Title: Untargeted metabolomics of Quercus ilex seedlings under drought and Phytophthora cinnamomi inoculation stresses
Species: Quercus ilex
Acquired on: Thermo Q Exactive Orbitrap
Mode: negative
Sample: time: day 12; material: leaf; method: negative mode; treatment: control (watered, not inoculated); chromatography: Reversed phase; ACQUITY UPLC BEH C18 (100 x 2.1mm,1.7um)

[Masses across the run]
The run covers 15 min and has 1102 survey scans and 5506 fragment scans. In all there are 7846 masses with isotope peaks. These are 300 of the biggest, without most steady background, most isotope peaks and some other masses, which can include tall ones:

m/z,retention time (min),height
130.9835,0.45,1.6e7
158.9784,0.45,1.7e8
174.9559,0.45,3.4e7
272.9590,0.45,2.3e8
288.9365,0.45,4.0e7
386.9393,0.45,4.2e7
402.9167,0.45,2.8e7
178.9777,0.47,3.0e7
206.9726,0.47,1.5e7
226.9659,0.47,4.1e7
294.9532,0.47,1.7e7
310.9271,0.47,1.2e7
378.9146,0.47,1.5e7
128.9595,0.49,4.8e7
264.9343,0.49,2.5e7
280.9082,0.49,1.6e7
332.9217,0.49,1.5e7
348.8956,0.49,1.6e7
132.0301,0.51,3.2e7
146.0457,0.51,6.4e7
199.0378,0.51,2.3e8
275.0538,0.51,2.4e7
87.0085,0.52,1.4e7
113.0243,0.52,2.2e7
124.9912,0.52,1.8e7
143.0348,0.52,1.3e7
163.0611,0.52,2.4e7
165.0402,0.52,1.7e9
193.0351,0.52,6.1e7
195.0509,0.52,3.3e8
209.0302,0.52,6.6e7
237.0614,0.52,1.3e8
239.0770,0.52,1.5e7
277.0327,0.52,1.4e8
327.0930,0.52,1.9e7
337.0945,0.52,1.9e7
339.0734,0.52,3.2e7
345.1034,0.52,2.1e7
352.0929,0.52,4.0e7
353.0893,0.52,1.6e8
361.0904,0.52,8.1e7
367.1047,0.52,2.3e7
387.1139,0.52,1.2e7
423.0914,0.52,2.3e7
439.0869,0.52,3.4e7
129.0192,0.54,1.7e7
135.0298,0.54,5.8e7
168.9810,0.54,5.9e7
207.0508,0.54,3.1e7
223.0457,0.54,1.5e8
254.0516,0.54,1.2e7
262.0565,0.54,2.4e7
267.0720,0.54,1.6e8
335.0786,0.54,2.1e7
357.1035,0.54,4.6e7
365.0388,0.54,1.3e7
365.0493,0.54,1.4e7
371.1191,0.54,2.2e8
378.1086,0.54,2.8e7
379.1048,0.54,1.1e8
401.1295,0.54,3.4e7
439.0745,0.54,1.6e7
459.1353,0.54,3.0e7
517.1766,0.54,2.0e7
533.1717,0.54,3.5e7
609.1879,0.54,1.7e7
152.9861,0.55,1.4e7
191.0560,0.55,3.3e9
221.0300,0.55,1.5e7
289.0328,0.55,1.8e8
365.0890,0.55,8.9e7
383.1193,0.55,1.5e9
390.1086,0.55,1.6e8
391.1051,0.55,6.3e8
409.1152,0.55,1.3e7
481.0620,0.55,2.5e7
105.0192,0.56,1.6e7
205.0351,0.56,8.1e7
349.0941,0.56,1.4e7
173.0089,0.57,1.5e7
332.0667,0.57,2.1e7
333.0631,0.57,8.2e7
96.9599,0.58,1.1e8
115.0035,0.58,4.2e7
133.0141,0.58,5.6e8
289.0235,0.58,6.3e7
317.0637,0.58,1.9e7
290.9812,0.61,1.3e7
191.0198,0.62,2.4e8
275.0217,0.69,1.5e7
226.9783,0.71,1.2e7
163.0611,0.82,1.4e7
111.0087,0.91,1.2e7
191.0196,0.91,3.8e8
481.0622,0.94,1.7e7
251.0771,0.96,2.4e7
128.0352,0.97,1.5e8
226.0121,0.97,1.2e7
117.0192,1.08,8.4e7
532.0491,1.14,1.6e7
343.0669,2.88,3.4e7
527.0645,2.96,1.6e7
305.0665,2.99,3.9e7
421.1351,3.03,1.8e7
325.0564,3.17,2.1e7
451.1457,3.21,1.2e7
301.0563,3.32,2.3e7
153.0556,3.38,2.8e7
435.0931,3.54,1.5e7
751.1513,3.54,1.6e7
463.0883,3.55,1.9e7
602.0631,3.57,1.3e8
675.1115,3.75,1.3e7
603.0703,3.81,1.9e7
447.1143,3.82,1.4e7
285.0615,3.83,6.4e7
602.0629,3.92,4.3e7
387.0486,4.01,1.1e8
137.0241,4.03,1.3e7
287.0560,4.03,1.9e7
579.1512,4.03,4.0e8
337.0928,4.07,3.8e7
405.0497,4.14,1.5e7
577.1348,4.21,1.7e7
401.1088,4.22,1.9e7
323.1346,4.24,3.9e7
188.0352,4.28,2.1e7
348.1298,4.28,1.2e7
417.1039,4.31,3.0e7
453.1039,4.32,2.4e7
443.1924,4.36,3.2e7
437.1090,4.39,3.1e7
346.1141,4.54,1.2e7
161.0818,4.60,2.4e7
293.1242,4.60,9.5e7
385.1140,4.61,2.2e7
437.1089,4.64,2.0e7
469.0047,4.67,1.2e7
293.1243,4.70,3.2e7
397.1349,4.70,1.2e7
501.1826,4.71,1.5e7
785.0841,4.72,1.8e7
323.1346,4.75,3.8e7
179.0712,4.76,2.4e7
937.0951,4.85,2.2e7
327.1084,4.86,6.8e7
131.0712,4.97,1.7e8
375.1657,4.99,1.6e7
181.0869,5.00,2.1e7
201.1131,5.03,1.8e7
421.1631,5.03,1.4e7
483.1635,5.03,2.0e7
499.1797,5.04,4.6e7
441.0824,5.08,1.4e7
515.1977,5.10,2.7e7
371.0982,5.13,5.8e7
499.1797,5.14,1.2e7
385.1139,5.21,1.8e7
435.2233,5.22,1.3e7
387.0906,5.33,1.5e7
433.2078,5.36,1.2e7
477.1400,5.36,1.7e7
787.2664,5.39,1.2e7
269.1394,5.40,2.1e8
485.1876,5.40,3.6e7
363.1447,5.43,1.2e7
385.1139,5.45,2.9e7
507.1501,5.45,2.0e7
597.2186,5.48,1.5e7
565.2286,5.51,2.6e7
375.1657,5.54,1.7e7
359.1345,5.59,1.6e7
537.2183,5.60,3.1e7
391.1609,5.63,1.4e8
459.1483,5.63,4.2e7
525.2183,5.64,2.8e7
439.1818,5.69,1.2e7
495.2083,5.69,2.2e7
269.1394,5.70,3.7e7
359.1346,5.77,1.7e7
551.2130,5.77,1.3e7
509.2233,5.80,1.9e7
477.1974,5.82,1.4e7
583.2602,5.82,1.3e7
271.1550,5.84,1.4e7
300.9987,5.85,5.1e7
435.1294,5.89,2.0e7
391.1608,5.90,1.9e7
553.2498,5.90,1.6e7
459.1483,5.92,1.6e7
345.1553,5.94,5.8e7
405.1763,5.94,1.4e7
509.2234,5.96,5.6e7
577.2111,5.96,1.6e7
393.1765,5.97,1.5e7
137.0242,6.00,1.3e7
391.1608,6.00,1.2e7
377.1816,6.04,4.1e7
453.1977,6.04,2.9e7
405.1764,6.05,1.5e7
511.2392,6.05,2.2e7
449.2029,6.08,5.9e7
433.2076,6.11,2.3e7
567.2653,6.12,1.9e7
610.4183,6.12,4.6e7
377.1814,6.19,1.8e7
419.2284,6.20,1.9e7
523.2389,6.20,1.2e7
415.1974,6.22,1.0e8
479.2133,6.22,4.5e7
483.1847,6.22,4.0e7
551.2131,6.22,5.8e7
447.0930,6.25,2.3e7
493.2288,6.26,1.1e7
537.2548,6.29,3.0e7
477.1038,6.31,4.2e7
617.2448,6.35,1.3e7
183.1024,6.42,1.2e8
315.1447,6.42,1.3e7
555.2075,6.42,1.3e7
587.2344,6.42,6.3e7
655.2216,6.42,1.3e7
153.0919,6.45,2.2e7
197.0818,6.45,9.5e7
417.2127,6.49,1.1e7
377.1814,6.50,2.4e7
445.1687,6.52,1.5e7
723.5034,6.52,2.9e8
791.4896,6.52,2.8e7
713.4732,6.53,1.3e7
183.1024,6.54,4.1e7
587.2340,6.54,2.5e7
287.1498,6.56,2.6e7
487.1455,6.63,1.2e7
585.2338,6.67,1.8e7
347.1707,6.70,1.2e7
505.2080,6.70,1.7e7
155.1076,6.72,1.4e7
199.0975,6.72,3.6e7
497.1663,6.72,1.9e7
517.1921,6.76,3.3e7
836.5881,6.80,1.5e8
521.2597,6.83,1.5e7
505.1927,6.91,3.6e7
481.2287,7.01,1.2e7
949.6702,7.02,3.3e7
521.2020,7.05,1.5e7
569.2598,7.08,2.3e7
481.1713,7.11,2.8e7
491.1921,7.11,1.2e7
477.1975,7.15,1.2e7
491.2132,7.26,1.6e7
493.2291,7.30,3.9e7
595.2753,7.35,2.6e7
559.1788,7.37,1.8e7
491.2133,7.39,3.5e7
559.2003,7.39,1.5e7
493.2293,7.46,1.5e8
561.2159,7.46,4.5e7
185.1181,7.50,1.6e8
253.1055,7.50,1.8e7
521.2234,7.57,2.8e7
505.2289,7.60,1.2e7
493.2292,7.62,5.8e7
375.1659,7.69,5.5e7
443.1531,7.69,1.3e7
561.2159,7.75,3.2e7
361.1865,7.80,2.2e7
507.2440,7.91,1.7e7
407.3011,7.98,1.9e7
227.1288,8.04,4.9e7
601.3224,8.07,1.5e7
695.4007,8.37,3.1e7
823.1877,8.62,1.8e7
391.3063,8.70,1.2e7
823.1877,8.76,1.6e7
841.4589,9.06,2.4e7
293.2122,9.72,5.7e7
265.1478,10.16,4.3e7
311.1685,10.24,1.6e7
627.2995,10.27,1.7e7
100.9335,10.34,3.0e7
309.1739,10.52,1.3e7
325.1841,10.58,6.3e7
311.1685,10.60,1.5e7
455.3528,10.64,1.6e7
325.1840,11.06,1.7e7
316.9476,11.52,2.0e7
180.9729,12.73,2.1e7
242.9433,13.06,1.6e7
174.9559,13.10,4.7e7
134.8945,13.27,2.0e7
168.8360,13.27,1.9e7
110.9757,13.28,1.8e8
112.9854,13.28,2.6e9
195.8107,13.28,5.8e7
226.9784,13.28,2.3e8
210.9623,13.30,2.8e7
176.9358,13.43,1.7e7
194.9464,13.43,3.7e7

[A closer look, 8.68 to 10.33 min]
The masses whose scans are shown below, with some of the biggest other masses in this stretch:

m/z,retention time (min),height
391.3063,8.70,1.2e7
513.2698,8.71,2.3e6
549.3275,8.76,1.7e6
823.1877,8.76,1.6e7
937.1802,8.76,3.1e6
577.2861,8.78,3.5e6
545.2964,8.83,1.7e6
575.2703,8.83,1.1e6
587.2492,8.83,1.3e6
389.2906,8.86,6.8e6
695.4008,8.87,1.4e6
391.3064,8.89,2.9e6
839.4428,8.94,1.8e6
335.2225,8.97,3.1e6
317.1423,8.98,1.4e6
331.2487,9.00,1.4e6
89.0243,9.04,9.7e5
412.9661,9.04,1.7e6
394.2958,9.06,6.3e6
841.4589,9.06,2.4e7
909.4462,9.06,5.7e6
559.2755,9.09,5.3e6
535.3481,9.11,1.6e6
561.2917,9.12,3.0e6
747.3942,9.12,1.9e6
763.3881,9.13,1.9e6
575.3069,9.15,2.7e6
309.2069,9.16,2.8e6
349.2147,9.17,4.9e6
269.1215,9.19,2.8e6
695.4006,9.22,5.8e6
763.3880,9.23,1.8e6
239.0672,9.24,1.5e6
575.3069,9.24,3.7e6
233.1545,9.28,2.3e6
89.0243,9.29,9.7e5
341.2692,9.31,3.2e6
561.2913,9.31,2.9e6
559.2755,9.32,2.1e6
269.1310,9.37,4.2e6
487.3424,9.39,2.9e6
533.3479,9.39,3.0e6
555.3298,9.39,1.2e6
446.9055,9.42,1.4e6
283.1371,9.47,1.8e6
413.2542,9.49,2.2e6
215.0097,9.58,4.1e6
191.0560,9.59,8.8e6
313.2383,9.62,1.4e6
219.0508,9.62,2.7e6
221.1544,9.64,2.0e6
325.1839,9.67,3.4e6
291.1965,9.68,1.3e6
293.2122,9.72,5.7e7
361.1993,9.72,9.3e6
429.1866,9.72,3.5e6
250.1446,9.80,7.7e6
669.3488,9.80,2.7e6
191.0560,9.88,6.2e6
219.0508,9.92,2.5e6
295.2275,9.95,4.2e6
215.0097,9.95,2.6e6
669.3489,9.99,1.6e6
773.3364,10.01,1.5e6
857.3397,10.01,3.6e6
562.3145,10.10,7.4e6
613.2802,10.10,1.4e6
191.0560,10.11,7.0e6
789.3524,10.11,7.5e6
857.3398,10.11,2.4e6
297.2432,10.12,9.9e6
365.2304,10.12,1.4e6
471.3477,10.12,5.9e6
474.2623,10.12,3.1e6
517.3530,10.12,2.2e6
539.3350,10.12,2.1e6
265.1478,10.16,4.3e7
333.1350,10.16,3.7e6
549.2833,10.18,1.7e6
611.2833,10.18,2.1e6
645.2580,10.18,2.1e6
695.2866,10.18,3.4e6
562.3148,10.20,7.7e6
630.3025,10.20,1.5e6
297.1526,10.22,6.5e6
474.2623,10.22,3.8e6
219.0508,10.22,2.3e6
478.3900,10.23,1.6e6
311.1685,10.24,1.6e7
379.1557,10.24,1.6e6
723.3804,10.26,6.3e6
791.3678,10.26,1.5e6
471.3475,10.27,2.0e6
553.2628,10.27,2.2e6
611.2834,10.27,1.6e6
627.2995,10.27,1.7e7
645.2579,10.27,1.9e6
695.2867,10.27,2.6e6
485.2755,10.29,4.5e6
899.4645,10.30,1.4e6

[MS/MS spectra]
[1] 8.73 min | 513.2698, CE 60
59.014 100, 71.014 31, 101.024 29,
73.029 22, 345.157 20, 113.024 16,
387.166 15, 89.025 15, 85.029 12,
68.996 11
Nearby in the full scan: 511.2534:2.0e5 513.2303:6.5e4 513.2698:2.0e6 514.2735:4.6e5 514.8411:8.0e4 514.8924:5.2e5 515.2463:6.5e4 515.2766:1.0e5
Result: Likely formula C26H42O10 ([M-H]-, ion C26H41O10-).
Peaks:
- 59.014 C2H3O2-
- 71.014 C3H3O2-
- 73.029 C3H5O2-
- 85.029 C4H5O2-
- 89.025 C3H5O3-
- 101.024 C4H5O3-
- 113.024 C5H5O3-
- 387.166 C18H27O9-

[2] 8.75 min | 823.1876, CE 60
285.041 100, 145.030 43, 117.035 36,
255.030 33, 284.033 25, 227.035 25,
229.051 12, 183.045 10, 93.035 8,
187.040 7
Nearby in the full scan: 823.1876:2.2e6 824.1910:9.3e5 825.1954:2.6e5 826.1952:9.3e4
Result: Tentatively CC(=O)OC1C(COC(=O)C=Cc2ccc(O)cc2)OC(Oc2c(-c3ccc(O)cc3)oc3cc(O)cc(O)c3c2=O)C(OC(=O)C=Cc2ccc(O)cc2)C1OC(C)=O or a related isomer (C43H36O17, [M-H]-). Likely class: Flavonoids.
Chance of each structure for C43H36O17 [M-H]-:
- CC(=O)OC1C(COC(=O)C=Cc2ccc(O)cc2)OC(Oc2c(-c3ccc(O)cc3)oc3cc(O)cc(O)c3c2=O)C(OC(=O)C=Cc2ccc(O)cc2)C1OC(C)=O, p=22%
- CC(=O)OCC1OC(Oc2c(-c3ccc(O)cc3)oc3cc(O)cc(O)c3c2=O)C(OC(=O)C=Cc2ccc(O)cc2)C(OC(C)=O)C1OC(=O)C=Cc1ccc(O)cc1, p=11%
- CC(=O)OC1C(Oc2c(-c3ccc(O)cc3)oc3cc(O)cc(O)c3c2=O)OC(COC(=O)C=Cc2ccc(O)cc2)C(OC(=O)C=Cc2ccc(O)cc2)C1OC(C)=O, p=9%
- something else, p=58%
Peaks:
- 93.035 C6H5O-
- 117.035 C8H5O-
- 145.030 C9H5O2-
- 183.045 C12H7O2-
- 187.040 C11H7O3-
- 227.035 C13H7O4-
- 229.051 C13H9O4-
- 284.033 C15H8O6-•
- 285.041 C15H9O6-

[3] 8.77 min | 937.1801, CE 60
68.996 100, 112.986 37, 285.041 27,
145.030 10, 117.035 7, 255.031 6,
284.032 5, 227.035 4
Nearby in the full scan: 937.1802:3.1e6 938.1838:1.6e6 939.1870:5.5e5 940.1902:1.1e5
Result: Elutes with scan 2, and the two masses fit one molecule, C43H36O17, as [M-H]- there and [M+CF3COO]- here. The ion is then C45H36F3O19-.
Peaks:
- 68.996 CF3-
- 112.986 C2F3O2-
- 117.035 C8H5O-
- 145.030 C9H5O2-
- 285.041 C15H9O6-

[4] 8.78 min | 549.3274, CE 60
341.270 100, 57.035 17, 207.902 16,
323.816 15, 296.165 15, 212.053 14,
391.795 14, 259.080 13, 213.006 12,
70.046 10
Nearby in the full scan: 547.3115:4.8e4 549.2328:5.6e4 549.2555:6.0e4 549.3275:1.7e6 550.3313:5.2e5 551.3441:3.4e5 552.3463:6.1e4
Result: Ion formula probably C27H49O11-.

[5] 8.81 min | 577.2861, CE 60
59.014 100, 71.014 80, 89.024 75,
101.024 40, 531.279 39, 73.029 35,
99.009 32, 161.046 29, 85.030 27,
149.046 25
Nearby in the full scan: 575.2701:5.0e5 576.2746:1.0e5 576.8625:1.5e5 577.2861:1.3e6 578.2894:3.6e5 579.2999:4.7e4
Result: Composition C27H45O13-; not identified further.
Peaks:
- 59.014 C2H3O2-
- 71.014 C3H3O2-
- 73.029 C3H5O2-
- 85.030 C4H5O2-
- 89.024 C3H5O3-
- 99.009 C4H3O3-
- 101.024 C4H5O3-
- 149.046 C5H9O5-
- 161.046 C6H9O5-

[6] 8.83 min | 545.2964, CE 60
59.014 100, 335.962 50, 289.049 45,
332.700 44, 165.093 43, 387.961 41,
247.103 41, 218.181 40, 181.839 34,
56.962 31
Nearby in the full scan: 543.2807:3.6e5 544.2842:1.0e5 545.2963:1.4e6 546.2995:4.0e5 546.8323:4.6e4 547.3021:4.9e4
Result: Ion formula probably C27H45O11-. Much of the strong signal is not assigned to this ion.

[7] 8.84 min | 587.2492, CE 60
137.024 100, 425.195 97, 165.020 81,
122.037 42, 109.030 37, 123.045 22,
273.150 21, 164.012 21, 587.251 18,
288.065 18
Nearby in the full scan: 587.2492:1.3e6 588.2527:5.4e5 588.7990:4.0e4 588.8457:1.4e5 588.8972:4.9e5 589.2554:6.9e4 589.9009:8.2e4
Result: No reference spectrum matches. No confident formula. Low-mass fragments fit 123.045 C7H7O2-, 109.030 C6H5O2-.

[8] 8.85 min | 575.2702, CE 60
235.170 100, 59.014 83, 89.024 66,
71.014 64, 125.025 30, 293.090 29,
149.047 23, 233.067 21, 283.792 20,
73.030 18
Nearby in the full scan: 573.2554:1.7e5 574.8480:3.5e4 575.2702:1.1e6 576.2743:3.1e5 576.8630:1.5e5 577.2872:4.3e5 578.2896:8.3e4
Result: Composition C27H43O13-; not identified further. Likely class: Prenol lipids.
Peaks:
- 59.014 C2H3O2-
- 71.014 C3H3O2-
- 73.030 C3H5O2-
- 89.024 C3H5O3-
- 125.025 C6H5O3-
- 149.047 C5H9O5-
- 233.067 C9H13O7-
- 235.170 C15H23O2-

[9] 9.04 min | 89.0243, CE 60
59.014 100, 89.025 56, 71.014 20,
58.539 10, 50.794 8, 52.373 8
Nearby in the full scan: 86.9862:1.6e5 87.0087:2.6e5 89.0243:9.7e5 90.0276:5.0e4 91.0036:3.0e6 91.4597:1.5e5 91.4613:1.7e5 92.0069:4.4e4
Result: Likely formula C3H6O3 ([M-H]-, ion C3H5O3-). Likely class: Organooxygen compounds.
Chance of each structure for C3H6O3 [M-H]-:
- Glyceraldehyde, O=CC(O)CO, p=9%
- 3-hydroxypropionic acid, O=C(O)CCO, p=9%
- Lactic acid, CC(O)C(=O)O, p=5%
- something else, p=77%
Peaks:
- 59.014 C2H3O2-
- 71.014 C3H3O2-
- 89.025 C3H5O3- precursor

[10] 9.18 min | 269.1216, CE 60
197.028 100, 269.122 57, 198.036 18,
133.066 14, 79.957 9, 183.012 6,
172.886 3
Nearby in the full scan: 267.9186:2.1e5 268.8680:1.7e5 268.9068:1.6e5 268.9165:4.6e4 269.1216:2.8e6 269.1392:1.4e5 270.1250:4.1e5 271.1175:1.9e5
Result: Likely formula C14H22O3S ([M-H]-, ion C14H21O3S-). Likely class: Benzene and substituted derivatives.
Chance of each structure for C14H22O3S [M-H]-:
- 4-(2,4,4-trimethylpentan-2-yl)benzenesulfonic acid, CC(C)(C)CC(C)(C)c1ccc(S(=O)(=O)O)cc1, p=19%
- 4-(2-methylheptan-2-yl)benzenesulfonic acid, CCCCCC(C)(C)c1ccc(S(=O)(=O)O)cc1, p=13%
- something else, p=68%
Peaks:
- 133.066 C9H9O-
- 183.012 C8H7O3S-
- 197.028 C9H9O3S-
- 198.036 C9H10O3S-•
- 269.122 C14H21O3S- precursor

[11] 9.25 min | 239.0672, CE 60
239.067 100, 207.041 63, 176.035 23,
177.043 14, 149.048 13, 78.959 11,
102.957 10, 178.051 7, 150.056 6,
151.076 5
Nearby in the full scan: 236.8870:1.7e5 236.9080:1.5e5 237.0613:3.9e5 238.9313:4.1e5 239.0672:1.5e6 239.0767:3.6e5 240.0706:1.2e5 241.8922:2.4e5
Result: Likely formula C10H12N2O5 ([M-H]-, ion C10H11N2O5-). Likely class: Phenols.
Chance of each structure for C10H12N2O5 [M-H]-:
- Dinoterb, CC(C)(C)c1cc([N+](=O)[O-])cc([N+](=O)[O-])c1O, p=22%
- 4-tert-butyl-2,6-dinitrophenol, CC(C)(C)c1cc([N+](=O)[O-])c(O)c([N+](=O)[O-])c1, p=4%
- something else, p=74%
Peaks:
- 149.048 C8H7NO2-•
- 150.056 C8H8NO2-
- 151.076 C9H11O2-
- 176.035 C9H6NO3-
- 177.043 C9H7NO3-•
- 178.051 C9H8NO3-
- 207.041 C9H7N2O4-
- 239.067 C10H11N2O5- precursor

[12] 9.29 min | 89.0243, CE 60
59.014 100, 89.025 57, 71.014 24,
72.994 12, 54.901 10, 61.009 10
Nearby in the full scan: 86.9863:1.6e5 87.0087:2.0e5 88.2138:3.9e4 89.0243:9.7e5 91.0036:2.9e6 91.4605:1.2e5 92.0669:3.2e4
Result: Composition C3H5O3-; not identified further.
Peaks:
- 59.014 C2H3O2-
- 71.014 C3H3O2-
- 72.994 C2HO3-
- 89.025 C3H5O3- precursor

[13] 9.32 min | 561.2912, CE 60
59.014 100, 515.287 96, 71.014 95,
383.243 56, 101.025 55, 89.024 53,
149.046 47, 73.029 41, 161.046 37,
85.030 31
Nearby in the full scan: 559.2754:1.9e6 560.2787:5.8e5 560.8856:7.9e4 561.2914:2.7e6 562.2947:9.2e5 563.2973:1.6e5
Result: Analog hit: Linalyl beta-vicianoside | C=CC(C)(CCC=C(C)C)OC1OC(COC2OCC(O)C(O)C2O)C(O)C(O)C1O | [M+HCOO]- | delta +68.0626 | +C5H8. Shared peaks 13, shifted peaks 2. That gives C26H44O10 ([M+HCOO]-). The link is tentative.
Peaks:
- 59.014 C2H3O2-
- 71.014 C3H3O2-
- 73.029 C3H5O2-
- 85.030 C4H5O2-
- 89.024 C3H5O3-
- 101.025 C4H5O3-
- 149.046 C5H9O5-
- 161.046 C6H9O5-
- 515.287 C26H43O10-

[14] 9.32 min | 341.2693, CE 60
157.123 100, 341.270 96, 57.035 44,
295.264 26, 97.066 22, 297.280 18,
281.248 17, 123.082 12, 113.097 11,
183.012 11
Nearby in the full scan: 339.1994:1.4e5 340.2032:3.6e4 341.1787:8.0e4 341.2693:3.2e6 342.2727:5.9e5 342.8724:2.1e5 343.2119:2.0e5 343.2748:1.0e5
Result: Composition C20H37O4-; not identified further.
Peaks:
- 57.035 C3H5O-
- 97.066 C6H9O-
- 113.097 C7H13O-
- 123.082 C8H11O-
- 157.123 C9H17O2-
- 281.248 C18H33O2-
- 295.264 C19H35O2-
- 297.280 C19H37O2-
- 341.270 C20H37O4- precursor

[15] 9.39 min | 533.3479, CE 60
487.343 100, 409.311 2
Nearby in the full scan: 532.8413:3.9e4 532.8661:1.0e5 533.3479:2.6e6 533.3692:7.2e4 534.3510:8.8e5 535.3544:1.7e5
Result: Composition C31H49O7-; not identified further. Likely class: Prenol lipids.
Peaks:
- 487.343 C30H47O5-

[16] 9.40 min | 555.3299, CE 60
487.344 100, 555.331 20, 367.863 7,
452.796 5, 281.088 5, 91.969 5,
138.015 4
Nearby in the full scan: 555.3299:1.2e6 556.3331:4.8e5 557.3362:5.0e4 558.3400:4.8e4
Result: Comes out with scan 15, and together they fit one molecule, C30H48O5, as [M+HCOO]- there and [M-H+HCOONa]- here. So this ion is probably C31H48NaO7-.
Peaks:
- 487.344 C30H47O5-
- 555.331 C31H48NaO7- precursor

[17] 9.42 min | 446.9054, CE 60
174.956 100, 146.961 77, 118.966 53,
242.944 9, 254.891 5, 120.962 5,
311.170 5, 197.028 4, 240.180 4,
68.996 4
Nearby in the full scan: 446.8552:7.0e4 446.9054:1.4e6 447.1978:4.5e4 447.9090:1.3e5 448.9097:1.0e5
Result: Reads as inorganic or metal-containing ion.

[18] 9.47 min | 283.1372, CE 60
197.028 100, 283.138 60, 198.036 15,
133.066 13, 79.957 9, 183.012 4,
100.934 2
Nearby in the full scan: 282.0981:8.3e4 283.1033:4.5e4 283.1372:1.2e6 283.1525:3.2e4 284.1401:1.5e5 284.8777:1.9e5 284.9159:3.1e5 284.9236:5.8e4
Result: Likely formula C15H24O3S ([M-H]-, ion C15H23O3S-). Likely class: Benzene and substituted derivatives.
Chance of each structure for C15H24O3S [M-H]-:
- CCCCCCC(C)(C)c1ccc(S(=O)(=O)O)cc1 (in silico), p=17%
- something else, p=83%
Peaks:
- 133.066 C9H9O-
- 197.028 C9H9O3S-
- 198.036 C9H10O3S-•
- 283.138 C15H23O3S- precursor

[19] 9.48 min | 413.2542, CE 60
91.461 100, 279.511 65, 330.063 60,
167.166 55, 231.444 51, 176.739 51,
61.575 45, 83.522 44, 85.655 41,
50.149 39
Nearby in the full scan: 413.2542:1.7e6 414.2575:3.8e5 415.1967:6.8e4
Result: Ion formula probably C22H37O7-. Much of the strong signal is not assigned to this ion.

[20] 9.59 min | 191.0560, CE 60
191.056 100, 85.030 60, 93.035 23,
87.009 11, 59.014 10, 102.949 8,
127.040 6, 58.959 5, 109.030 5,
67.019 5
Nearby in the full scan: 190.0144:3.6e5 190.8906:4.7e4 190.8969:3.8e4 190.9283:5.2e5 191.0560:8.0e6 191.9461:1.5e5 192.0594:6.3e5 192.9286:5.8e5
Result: Neutral formula C7H12O6 ([M-H]-); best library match Quinic acid, SMILES O=C(O)C1(O)CC(O)C(O)C(O)C1. Compound class: Organic oxygen compounds > Organooxygen compounds.
Peaks:
- 59.014 C2H3O2- acetate or sugar cross-ring ion
- 67.019 C4H3O-
- 85.030 C4H5O2-
- 87.009 C3H3O3-
- 93.035 C6H5O-
- 109.030 C6H5O2-
- 127.040 C6H7O3-
- 191.056 C7H11O6- precursor

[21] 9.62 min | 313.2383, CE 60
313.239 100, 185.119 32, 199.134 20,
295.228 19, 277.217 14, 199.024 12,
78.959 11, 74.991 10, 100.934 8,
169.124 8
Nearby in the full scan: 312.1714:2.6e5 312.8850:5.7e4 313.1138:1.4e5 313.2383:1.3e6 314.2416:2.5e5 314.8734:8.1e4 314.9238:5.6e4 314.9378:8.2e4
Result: Likely formula C18H34O4 ([M-H]-, ion C18H33O4-).
Chance of each structure for C18H34O4 [M-H]-:
- CCCCCCC1OC1C(O)CCCCCCCCC(=O)O (in silico), p=9%
- something else, p=91%
Peaks:
- 169.124 C10H17O2-
- 185.119 C10H17O3-
- 199.134 C11H19O3-
- 277.217 C18H29O2-
- 295.228 C18H31O3-
- 313.239 C18H33O4- precursor

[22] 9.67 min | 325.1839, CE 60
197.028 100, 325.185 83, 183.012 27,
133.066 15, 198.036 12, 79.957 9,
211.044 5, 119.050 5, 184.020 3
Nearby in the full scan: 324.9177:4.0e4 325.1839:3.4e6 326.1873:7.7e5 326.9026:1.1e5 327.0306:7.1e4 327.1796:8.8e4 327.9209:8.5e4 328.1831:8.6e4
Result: Likely formula C18H30O3S ([M-H]-, ion C18H29O3S-). Likely class: Benzene and substituted derivatives.
Chance of each structure for C18H30O3S [M-H]-:
- 4-dodecan-3-ylbenzenesulfonic acid, CCCCCCCCCC(CC)c1ccc(S(=O)(=O)O)cc1, p=13%
- something else, p=87%
Peaks:
- 119.050 C8H7O-
- 133.066 C9H9O-
- 183.012 C8H7O3S-
- 197.028 C9H9O3S-
- 198.036 C9H10O3S-•
- 211.044 C10H11O3S-
- 325.185 C18H29O3S- precursor

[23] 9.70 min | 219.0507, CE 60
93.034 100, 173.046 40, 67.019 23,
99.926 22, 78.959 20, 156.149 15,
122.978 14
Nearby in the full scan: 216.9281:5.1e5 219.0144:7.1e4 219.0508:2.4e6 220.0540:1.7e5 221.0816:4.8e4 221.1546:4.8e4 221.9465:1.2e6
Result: Composition C8H11O7-; not identified further. Likely class: Organooxygen compounds.
Peaks:
- 67.019 C4H3O-
- 93.034 C6H5O-
- 173.046 C7H9O5-

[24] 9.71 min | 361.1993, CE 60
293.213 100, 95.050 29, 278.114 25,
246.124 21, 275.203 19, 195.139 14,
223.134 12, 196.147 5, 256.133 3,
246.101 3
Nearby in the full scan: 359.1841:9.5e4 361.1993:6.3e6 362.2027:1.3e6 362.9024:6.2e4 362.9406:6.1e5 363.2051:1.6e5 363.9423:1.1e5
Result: Likely formula C18H30O3 ([M-H+HCOONa]-, ion C19H30NaO5-). This ion alone may not settle the call.
Peaks:
- 95.050 C6H7O-
- 195.139 C12H19O2-
- 223.134 C13H19O3-
- 246.124 C13H19NaO3-•
- 275.203 C18H27O2-
- 278.114 C13H19NaO5-•
- 293.213 C18H29O3-

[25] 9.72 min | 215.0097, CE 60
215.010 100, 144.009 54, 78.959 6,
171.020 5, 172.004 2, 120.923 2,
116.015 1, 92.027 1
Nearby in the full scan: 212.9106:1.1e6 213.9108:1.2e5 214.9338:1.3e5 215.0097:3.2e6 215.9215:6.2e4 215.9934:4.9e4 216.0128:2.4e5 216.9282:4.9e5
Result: Likely formula C10H4N2O4 ([M-H]-, ion C10H3N2O4-).
Chance of each structure for C10H4N2O4 [M-H]-:
- pyrrolo[3,4-f]isoindole-1,3,5,7-tetrone, O=c1[nH]c(=O)c2cc3c(=O)[nH]c(=O)c3cc12, p=49%
- pyrrolo[3,4-e]isoindole-1,3,6,8-tetrone, O=c1[nH]c(=O)c2c1ccc1c(=O)[nH]c(=O)c12, p=11%
- 3,5-diiminofuro[3,4-f][2]benzofuran-1,7-dione, N=c1oc(=O)c2cc3c(=O)oc(=N)c3cc12, p=4%
- something else, p=36%

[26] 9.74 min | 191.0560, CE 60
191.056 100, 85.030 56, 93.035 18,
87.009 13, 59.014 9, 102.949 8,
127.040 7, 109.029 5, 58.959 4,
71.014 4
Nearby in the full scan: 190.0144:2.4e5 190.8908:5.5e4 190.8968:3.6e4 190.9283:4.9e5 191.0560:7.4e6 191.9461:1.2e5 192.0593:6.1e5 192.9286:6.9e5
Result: [M-H]-, C7H12O6, O=C(O)C1(O)CC(O)C(O)C(O)C1, Quinic acid [level 2]. (Organic oxygen compounds > Organooxygen compounds).
Peaks:
- 59.014 C2H3O2- acetate or sugar cross-ring ion
- 71.014 C3H3O2-
- 85.030 C4H5O2-
- 87.009 C3H3O3-
- 93.035 C6H5O-
- 109.029 C6H5O2-
- 127.040 C6H7O3-
- 191.056 C7H11O6- precursor

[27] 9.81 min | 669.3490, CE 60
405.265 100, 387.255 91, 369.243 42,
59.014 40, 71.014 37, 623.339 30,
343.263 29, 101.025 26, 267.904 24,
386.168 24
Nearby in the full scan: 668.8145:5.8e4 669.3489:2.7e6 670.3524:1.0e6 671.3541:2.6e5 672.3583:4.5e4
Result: Composition C34H53O13-; not identified further.
Peaks:
- 59.014 C2H3O2-
- 71.014 C3H3O2-
- 101.025 C4H5O3-
- 387.255 C24H35O4-
- 405.265 C24H37O5-

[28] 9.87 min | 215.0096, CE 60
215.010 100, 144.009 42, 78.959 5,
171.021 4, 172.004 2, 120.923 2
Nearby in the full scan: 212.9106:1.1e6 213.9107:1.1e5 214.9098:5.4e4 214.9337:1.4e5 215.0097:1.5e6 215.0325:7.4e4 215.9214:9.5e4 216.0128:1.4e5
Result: Likely formula C10H4N2O4 ([M-H]-, ion C10H3N2O4-).
Chance of each structure for C10H4N2O4 [M-H]-:
- pyrrolo[3,4-f]isoindole-1,3,5,7-tetrone, O=c1[nH]c(=O)c2cc3c(=O)[nH]c(=O)c3cc12, p=49%
- pyrrolo[3,4-e]isoindole-1,3,6,8-tetrone, O=c1[nH]c(=O)c2c1ccc1c(=O)[nH]c(=O)c12, p=11%
- 3,5-diiminofuro[3,4-f][2]benzofuran-1,7-dione, N=c1oc(=O)c2cc3c(=O)oc(=N)c3cc12, p=4%
- something else, p=36%

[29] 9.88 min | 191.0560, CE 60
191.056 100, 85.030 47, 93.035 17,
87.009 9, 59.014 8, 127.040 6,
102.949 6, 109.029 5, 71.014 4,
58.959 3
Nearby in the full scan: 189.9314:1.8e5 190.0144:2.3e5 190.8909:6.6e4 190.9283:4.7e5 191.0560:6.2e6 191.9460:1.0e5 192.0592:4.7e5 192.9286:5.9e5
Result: Level 2: Quinic acid | C7H12O6 | [M-H]- | O=C(O)C1(O)CC(O)C(O)C(O)C1. Class: Organic oxygen compounds > Organooxygen compounds.
Peaks:
- 59.014 C2H3O2- acetate or sugar cross-ring ion
- 71.014 C3H3O2-
- 85.030 C4H5O2-
- 87.009 C3H3O3-
- 93.035 C6H5O-
- 109.029 C6H5O2-
- 127.040 C6H7O3-
- 191.056 C7H11O6- precursor

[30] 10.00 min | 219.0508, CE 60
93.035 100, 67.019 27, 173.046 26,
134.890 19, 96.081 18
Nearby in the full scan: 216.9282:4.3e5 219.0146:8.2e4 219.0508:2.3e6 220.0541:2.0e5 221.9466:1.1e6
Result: Composition C8H11O7-; not identified further.
Peaks:
- 67.019 C4H3O-
- 93.035 C6H5O-
- 173.046 C7H9O5-

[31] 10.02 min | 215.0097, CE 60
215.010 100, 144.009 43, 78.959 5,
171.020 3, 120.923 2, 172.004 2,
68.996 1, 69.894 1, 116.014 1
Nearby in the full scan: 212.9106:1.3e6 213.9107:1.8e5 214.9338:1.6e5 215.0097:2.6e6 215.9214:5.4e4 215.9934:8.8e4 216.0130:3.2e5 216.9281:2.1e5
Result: Likely formula C10H4N2O4 ([M-H]-, ion C10H3N2O4-).
Chance of each structure for C10H4N2O4 [M-H]-:
- pyrrolo[3,4-f]isoindole-1,3,5,7-tetrone, O=c1[nH]c(=O)c2cc3c(=O)[nH]c(=O)c3cc12, p=49%
- pyrrolo[3,4-e]isoindole-1,3,6,8-tetrone, O=c1[nH]c(=O)c2c1ccc1c(=O)[nH]c(=O)c12, p=11%
- 3,5-diiminofuro[3,4-f][2]benzofuran-1,7-dione, N=c1oc(=O)c2cc3c(=O)oc(=N)c3cc12, p=4%
- something else, p=36%

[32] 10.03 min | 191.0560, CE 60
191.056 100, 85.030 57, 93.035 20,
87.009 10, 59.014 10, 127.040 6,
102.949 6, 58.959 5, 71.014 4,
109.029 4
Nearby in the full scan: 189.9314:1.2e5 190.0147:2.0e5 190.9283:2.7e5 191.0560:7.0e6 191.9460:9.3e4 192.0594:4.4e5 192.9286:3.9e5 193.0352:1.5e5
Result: Level 2: Quinic acid | C7H12O6 | [M-H]- | C1(O)(C(=O)O)CC(O)C(O)C(O)C1 No standard was run, so an isomer is possible. Class: Organic oxygen compounds / Organooxygen compounds.
Peaks:
- 59.014 C2H3O2- acetate or sugar cross-ring ion
- 71.014 C3H3O2-
- 85.030 C4H5O2-
- 87.009 C3H3O3-
- 93.035 C6H5O-
- 109.029 C6H5O2-
- 127.040 C6H7O3-
- 191.056 C7H11O6- precursor

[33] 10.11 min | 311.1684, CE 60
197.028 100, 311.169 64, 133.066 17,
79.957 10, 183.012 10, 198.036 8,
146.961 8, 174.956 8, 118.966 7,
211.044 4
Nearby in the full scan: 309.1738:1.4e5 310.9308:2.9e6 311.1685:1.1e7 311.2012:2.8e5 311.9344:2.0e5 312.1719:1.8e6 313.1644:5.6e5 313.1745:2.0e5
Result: Composition C17H27O3S-; not identified further. Likely class: Benzene and substituted derivatives.
Peaks:
- 133.066 C9H9O-
- 183.012 C8H7O3S-
- 197.028 C9H9O3S-
- 311.169 C17H27O3S- precursor

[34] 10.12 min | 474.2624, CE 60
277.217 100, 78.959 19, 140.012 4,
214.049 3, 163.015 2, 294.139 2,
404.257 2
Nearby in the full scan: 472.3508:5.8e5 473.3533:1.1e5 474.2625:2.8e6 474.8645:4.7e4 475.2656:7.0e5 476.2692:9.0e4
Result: lysophosphatidylethanolamine; LPE 18:3; C23H42NO7P; [M-H]-.
Peaks:
- 78.959 O3P-
- 140.012 C2H7NO4P-
- 277.217 C18H29O2-

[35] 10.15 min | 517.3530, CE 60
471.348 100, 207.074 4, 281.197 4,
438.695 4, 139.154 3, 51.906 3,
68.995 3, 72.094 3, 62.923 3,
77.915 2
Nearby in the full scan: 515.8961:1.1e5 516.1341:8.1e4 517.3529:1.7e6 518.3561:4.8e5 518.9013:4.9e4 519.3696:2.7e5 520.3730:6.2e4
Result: Composition C31H49O6-; not identified further. Likely class: Prenol lipids.
Peaks:
- 471.348 C30H47O4-

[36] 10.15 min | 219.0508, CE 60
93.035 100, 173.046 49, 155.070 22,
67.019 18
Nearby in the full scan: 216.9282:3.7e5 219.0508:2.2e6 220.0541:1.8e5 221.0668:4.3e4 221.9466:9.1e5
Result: Composition C8H11O7-; not identified further.
Peaks:
- 67.019 C4H3O-
- 93.035 C6H5O-
- 173.046 C7H9O5-

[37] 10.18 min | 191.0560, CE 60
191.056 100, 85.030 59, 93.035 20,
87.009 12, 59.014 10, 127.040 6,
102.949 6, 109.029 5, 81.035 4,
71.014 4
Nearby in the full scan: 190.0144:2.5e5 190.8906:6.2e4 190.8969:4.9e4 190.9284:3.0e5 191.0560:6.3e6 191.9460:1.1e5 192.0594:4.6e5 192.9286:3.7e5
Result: C7H12O6, seen as [M-H]-. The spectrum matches Quinic acid, O=C(O)C1(O)CC(O)C(O)C(O)C1 (MSI level 2). Compound class: Organic oxygen compounds > Organooxygen compounds.
Peaks:
- 59.014 C2H3O2- acetate or sugar cross-ring ion
- 71.014 C3H3O2-
- 81.035 C5H5O-
- 85.030 C4H5O2-
- 87.009 C3H3O3-
- 93.035 C6H5O-
- 109.029 C6H5O2-
- 127.040 C6H7O3-
- 191.056 C7H11O6- precursor

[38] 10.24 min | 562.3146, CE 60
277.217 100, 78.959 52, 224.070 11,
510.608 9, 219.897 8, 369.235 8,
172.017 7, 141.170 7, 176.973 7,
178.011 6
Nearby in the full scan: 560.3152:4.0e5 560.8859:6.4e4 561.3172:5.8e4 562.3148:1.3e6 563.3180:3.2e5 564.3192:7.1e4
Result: Composition C27H49NO9P-; not identified further. Likely class: Glycerophospholipids.
Peaks:
- 78.959 O3P-
- 172.017 C6H7NO3P-
- 178.011 CH9NO7P-
- 224.070 C7H15NO5P-
- 277.217 C18H29O2-

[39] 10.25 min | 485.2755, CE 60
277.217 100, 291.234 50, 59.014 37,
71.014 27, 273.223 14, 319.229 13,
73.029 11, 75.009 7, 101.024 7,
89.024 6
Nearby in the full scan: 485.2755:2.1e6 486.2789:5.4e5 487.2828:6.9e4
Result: Likely formula C24H40O7 ([M+HCOO]-, ion C25H41O9-).
Peaks:
- 59.014 C2H3O2-
- 71.014 C3H3O2-
- 73.029 C3H5O2-
- 75.009 C2H3O3-
- 89.024 C3H5O3-
- 101.024 C4H5O3-
- 273.223 C19H29O-
- 277.217 C18H29O2-
- 291.234 C19H31O2-

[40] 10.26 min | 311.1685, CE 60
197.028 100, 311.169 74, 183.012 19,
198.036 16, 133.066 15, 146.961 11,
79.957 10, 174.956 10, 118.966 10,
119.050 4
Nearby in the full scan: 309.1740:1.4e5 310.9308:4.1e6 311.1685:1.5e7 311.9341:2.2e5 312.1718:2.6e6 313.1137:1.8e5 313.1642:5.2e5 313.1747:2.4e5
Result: Composition C17H27O3S-; not identified further. Likely class: Benzene and substituted derivatives.
Peaks:
- 133.066 C9H9O-
- 183.012 C8H7O3S-
- 197.028 C9H9O3S-
- 198.036 C9H10O3S-•
- 311.169 C17H27O3S- precursor

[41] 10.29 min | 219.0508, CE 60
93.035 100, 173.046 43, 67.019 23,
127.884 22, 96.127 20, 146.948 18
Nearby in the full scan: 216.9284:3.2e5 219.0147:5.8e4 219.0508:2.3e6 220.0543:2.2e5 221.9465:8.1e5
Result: Composition C8H11O7-; not identified further.
Peaks:
- 67.019 C4H3O-
- 93.035 C6H5O-
- 173.046 C7H9O5-

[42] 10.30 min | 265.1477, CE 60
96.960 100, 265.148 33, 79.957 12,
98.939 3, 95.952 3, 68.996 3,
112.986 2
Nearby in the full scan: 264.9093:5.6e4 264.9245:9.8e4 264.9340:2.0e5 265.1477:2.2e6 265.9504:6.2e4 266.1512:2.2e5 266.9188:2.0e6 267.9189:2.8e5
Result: Dodecyl sulfate, CCCCCCCCCCCCOS(=O)(=O)O or a close isomer (C12H26O4S, [M-H]-). Likely class: Organic sulfuric acids and derivatives.
Peaks:
- 96.960 HO4S-
- 265.148 C12H25O4S- precursor

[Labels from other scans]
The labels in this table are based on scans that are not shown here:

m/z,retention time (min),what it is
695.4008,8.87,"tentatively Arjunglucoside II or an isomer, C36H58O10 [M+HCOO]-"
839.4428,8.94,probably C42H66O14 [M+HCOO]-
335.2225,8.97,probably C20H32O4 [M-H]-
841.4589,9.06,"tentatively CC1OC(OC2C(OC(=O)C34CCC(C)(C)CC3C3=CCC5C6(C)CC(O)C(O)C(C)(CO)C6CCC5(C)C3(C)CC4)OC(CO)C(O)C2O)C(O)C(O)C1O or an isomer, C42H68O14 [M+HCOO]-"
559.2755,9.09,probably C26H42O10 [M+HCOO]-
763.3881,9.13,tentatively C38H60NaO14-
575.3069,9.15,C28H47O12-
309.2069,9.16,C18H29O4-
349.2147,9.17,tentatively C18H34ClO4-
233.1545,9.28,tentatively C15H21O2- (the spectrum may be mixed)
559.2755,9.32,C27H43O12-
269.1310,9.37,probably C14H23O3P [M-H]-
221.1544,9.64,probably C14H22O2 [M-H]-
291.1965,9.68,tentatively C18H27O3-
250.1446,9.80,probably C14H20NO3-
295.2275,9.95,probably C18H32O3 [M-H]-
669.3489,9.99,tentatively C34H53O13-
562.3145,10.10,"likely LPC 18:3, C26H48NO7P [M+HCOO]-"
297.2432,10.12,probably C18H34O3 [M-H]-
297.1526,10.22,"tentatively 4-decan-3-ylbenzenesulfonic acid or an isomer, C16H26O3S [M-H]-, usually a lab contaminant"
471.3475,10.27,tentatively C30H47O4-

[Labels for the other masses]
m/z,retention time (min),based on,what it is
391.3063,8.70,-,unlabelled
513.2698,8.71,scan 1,probably C26H42O10 [M-H]-
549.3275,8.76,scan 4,tentatively C27H49O11-
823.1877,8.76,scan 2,"tentatively CC(=O)OC1C(COC(=O)C=Cc2ccc(O)cc2)OC(Oc2c(-c3ccc(O)cc3)oc3cc(O)cc(O)c3c2=O)C(OC(=O)C=Cc2ccc(O)cc2)C1OC(C)=O or an isomer, C43H36O17 [M-H]-"
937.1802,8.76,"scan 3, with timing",probably [M+CF3COO]- of the molecule that gives 823.1877 (C43H36O17)
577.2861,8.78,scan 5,C27H45O13-
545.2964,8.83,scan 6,tentatively C27H45O11- (the spectrum may be mixed)
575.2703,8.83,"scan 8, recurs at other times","C27H43O13- (perhaps background, or a peak's tail)"
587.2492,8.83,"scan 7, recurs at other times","unlabelled (perhaps background, or a peak's tail)"
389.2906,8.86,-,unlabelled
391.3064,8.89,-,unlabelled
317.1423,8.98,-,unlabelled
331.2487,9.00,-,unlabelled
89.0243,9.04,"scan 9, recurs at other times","probably C3H6O3 [M-H]- (perhaps background, or a peak's tail)"
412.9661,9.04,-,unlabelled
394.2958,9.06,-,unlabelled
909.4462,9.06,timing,probably [M+HCOO+HCOONa]- of the molecule that gives 841.4589 (C42H68O14)
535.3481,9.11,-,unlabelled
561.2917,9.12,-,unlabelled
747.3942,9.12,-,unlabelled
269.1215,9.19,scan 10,probably C14H22O3S [M-H]-
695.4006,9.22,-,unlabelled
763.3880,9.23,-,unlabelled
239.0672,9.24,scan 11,probably C10H12N2O5 [M-H]-
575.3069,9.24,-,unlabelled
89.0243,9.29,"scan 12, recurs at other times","C3H5O3- (perhaps background, or a peak's tail)"
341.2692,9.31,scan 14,C20H37O4-
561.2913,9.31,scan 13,probably C26H44O10 [M+HCOO]-
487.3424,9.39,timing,probably [M-H]- of the molecule that gives 533.3479 (C30H48O5)
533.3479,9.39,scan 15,"C31H49O7-, which with 487.3424 and 555.3298 fits [M+HCOO]- of C30H48O5"
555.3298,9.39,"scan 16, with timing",probably [M-H+HCOONa]- of the molecule that gives 533.3479 (C30H48O5)
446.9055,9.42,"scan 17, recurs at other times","probably an inorganic or metal-containing ion (perhaps background, or a peak's tail)"
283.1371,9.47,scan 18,probably C15H24O3S [M-H]-
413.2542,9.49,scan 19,tentatively C22H37O7- (the spectrum may be mixed)
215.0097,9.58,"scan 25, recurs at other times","probably C10H4N2O4 [M-H]- (perhaps background, or a peak's tail)"
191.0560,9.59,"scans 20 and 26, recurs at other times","putatively Quinic acid, C7H12O6 [M-H]- (perhaps background, or a peak's tail)"
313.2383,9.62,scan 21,probably C18H34O4 [M-H]-
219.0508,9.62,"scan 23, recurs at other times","C8H11O7- (perhaps background, or a peak's tail)"
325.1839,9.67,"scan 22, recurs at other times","probably C18H30O3S [M-H]- (perhaps background, or a peak's tail)"
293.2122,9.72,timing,probably [M-H]- of the molecule that gives 361.1993 (C18H30O3)
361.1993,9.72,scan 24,probably C18H30O3 [M-H+HCOONa]-
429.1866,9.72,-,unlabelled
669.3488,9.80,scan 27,C34H53O13-
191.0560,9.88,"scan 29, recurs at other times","putatively Quinic acid, C7H12O6 [M-H]- (perhaps background, or a peak's tail)"
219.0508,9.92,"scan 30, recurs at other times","C8H11O7- (perhaps background, or a peak's tail)"
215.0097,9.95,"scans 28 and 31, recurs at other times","probably C10H4N2O4 [M-H]- (perhaps background, or a peak's tail)"
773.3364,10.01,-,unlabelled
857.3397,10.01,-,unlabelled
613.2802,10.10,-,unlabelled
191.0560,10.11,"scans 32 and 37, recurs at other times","putatively Quinic acid, C7H12O6 [M-H]- (perhaps background, or a peak's tail)"
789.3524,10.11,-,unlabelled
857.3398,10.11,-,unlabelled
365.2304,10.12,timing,probably [M-H+HCOONa]- of the molecule that gives 297.2432 (C18H34O3)
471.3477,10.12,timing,probably [M-H]- of the molecule that gives 517.3530 (C30H48O4)
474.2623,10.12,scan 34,"LPE 18:3, C23H42NO7P [M-H]-"
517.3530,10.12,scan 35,"C31H49O6-, which with 471.3477 and 539.3350 fits [M+HCOO]- of C30H48O4"
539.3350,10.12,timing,probably [M-H+HCOONa]- of the molecule that gives 517.3530 (C30H48O4)
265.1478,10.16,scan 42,"Dodecyl sulfate or an isomer, C12H26O4S [M-H]-, usually a lab contaminant"
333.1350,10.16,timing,"probably [M-H+HCOONa]- of the molecule that gives 265.1478 (Dodecyl sulfate or an isomer), usually a lab contaminant"
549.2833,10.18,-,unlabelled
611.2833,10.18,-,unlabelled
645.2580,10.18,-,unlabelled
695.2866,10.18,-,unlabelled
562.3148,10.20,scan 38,C27H49NO9P-
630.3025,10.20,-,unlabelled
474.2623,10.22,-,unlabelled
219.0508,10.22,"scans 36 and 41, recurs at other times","C8H11O7- (perhaps background, or a peak's tail)"
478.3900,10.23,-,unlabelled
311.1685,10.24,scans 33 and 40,C17H27O3S-
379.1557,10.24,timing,"probably [M-H+CH3COONa]- of the molecule that gives 297.1526 (tentatively 4-decan-3-ylbenzenesulfonic acid or an isomer), usually a lab contaminant"
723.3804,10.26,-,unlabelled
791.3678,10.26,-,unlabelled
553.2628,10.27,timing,probably [M+HCOO+HCOONa]- of the molecule that gives 485.2755 (C24H40O7)
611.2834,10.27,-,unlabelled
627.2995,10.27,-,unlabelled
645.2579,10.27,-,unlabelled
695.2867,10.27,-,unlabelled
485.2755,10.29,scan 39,probably C24H40O7 [M+HCOO]-
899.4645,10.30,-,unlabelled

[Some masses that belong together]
- At 8.76 min, 2 masses probably come from one molecule, tentatively CC(=O)OC1C(COC(=O)C=Cc2ccc(O)cc2)OC(Oc2c(-c3ccc(O)cc3)oc3cc(O)cc(O)c3c2=O)C(OC(=O)C=Cc2ccc(O)cc2)C1OC(C)=O or an isomer (C43H36O17): 823.1877 [M-H]- and 937.1802 [M+CF3COO]-.
- At 9.06 min, 2 masses probably come from one molecule, tentatively CC1OC(OC2C(OC(=O)C34CCC(C)(C)CC3C3=CCC5C6(C)CC(O)C(O)C(C)(CO)C6CCC5(C)C3(C)CC4)OC(CO)C(O)C2O)C(O)C(O)C1O or an isomer (C42H68O14): 841.4589 [M+HCOO]- and 909.4462 [M+HCOO+HCOONa]-.
- At 9.39 min, 3 masses probably come from one molecule, C30H48O5: 533.3479 [M+HCOO]-, 487.3424 [M-H]- and 555.3298 [M-H+HCOONa]-.
- At 9.72 min, 2 masses probably come from one molecule, C18H30O3: 361.1993 [M-H+HCOONa]- and 293.2122 [M-H]-.
- At 10.12 min, 2 masses probably come from one molecule, C18H34O3: 297.2432 [M-H]- and 365.2304 [M-H+HCOONa]-.
- At 10.12 min, 3 masses probably come from one molecule, C30H48O4: 517.3530 [M+HCOO]-, 471.3477 [M-H]- and 539.3350 [M-H+HCOONa]-.
- At 10.16 min, 2 masses probably come from one molecule, Dodecyl sulfate or an isomer (C12H26O4S), usually a lab contaminant: 265.1478 [M-H]- and 333.1350 [M-H+HCOONa]-.
- At 10.22 min, 2 masses probably come from one molecule, tentatively 4-decan-3-ylbenzenesulfonic acid or an isomer (C16H26O3S), usually a lab contaminant: 297.1526 [M-H]- and 379.1557 [M-H+CH3COONa]-.
- At 10.29 min, 2 masses probably come from one molecule, C24H40O7: 485.2755 [M+HCOO]- and 553.2628 [M+HCOO+HCOONa]-.